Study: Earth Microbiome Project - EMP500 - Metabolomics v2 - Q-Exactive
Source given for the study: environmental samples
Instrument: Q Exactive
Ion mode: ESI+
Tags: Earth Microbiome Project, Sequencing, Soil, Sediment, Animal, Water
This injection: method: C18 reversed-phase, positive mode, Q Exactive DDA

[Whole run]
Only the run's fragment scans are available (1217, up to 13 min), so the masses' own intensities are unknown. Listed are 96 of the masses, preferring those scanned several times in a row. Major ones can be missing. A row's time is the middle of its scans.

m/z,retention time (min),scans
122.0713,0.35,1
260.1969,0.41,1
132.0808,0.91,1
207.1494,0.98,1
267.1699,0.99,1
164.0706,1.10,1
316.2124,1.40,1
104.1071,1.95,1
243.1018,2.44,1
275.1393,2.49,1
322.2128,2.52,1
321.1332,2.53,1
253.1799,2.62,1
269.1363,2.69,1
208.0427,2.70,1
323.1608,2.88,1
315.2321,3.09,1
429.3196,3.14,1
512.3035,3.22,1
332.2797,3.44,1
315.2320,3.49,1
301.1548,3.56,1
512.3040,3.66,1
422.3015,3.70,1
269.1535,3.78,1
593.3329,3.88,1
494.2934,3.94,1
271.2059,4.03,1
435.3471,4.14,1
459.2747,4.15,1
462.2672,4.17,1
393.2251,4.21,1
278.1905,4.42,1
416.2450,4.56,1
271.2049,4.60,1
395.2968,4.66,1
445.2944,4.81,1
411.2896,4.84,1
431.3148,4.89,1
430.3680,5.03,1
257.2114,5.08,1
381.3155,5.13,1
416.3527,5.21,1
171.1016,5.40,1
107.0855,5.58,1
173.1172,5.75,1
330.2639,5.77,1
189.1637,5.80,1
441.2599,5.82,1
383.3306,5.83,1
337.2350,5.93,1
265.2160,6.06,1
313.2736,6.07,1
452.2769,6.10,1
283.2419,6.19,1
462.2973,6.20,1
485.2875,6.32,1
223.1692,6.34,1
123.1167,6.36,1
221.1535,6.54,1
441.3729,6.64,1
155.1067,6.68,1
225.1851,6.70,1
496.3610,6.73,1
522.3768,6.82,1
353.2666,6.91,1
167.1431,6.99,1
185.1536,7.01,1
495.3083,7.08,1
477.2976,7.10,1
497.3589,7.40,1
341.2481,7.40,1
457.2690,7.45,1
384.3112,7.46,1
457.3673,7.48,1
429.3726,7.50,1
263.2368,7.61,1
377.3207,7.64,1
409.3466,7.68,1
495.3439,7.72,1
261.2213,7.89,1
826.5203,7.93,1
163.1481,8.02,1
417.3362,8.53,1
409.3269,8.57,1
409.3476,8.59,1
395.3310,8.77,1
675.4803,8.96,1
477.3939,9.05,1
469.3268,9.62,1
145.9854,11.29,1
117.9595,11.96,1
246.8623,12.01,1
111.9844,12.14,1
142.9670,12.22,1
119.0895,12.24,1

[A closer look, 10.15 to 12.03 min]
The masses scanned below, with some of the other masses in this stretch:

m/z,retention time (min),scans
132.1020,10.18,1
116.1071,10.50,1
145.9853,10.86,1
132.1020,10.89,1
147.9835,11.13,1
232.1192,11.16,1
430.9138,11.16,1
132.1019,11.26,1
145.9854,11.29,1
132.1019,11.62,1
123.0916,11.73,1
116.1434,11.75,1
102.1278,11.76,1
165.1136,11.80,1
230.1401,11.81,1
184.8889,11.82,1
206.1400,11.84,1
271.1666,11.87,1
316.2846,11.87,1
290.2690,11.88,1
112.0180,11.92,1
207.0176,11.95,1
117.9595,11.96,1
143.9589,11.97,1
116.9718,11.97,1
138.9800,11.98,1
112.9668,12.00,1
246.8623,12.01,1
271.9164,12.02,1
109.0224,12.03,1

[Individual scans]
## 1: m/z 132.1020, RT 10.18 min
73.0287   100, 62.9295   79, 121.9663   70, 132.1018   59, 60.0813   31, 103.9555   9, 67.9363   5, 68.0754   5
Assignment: C6H14NO2+; most likely C6H14NO2 as [M]+. No structure assigned.

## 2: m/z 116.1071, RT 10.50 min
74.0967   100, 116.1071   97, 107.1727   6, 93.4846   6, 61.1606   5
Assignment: The ion is C6H14NO+. This scan alone may not settle the call. (p = 0.98).
Peaks: m/z 74.0967 C4H12N+ loss of C2H2O; m/z 116.1071 C6H14NO+ (precursor)

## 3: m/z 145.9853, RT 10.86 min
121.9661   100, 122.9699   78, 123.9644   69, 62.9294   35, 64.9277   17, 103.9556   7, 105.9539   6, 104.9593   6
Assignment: Likely inorganic or metal-containing ion. (p = 0.80)

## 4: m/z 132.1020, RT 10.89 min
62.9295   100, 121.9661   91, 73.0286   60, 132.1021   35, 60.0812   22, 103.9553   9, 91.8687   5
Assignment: C6H14NO2+; most likely C6H14NO2 as [M]+. No structure assigned. Much of the strong signal is not assigned to this ion.

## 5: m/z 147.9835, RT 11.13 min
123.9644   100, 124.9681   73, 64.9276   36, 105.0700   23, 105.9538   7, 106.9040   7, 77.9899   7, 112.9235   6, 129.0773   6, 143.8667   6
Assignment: Likely inorganic or metal-containing ion. (p = 0.80)

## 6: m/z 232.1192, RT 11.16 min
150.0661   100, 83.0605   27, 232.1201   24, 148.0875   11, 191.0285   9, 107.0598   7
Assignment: Tentative composition C11H14N5O+. This spectrum alone may not be enough to confirm it. (p = 0.70).
Peaks: m/z 83.0605 C4H7N2+ loss of C7H7N3O; m/z 107.0598 C6H7N2+ loss of C5H7N3O; m/z 148.0875 C8H10N3+ loss of C3H4N2O; m/z 150.0661 C7H8N3O+ loss of C4H6N2; m/z 232.1201 C11H14N5O+ (precursor)

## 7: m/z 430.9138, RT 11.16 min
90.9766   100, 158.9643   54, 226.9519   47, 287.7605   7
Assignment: Likely salt cluster ion. (p = 0.84)

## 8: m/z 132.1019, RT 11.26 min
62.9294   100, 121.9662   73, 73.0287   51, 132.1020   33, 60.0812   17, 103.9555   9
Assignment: C6H14NO2+; most likely C6H14NO2 as [M]+. No structure assigned. Much of the strong signal is not assigned to this ion.

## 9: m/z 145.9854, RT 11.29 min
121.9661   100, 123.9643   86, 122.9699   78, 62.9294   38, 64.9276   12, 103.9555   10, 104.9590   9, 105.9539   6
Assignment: Likely inorganic or metal-containing ion. (p = 0.80)

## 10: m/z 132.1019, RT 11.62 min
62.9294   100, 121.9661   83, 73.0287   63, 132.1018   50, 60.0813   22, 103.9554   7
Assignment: C6H14NO2+; most likely C6H14NO2 as [M]+. No structure assigned. Much of the strong signal is not assigned to this ion.

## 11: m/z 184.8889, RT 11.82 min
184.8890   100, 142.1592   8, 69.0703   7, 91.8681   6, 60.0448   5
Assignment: Likely inorganic or metal-containing ion. This scan alone may not settle the call. (p = 0.78)

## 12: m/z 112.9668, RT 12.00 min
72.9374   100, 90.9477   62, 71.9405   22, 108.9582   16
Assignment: Likely inorganic or metal-containing ion. (p = 0.80)

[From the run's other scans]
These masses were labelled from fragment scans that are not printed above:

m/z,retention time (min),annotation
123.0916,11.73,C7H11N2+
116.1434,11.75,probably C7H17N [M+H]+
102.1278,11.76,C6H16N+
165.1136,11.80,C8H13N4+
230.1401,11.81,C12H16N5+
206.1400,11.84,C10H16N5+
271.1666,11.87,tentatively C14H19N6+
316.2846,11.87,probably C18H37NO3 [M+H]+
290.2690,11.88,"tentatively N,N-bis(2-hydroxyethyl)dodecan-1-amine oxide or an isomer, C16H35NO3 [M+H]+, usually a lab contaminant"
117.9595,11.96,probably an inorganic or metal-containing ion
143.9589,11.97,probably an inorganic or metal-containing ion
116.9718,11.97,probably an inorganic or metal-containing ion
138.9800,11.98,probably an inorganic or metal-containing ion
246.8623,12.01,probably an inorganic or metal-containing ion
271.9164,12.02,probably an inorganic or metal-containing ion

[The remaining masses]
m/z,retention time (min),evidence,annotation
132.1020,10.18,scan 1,probably C6H14NO2 [M]+
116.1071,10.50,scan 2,probably C6H14NO+
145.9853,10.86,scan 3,probably an inorganic or metal-containing ion
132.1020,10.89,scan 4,probably C6H14NO2 [M]+ (the spectrum may be mixed)
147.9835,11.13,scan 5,probably an inorganic or metal-containing ion
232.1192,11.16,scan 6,tentatively C11H14N5O+
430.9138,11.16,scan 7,probably a salt cluster ion
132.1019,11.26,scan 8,probably C6H14NO2 [M]+ (the spectrum may be mixed)
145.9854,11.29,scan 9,probably an inorganic or metal-containing ion
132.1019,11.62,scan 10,probably C6H14NO2 [M]+ (the spectrum may be mixed)
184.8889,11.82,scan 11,probably an inorganic or metal-containing ion
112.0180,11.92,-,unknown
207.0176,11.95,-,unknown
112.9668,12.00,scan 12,probably an inorganic or metal-containing ion
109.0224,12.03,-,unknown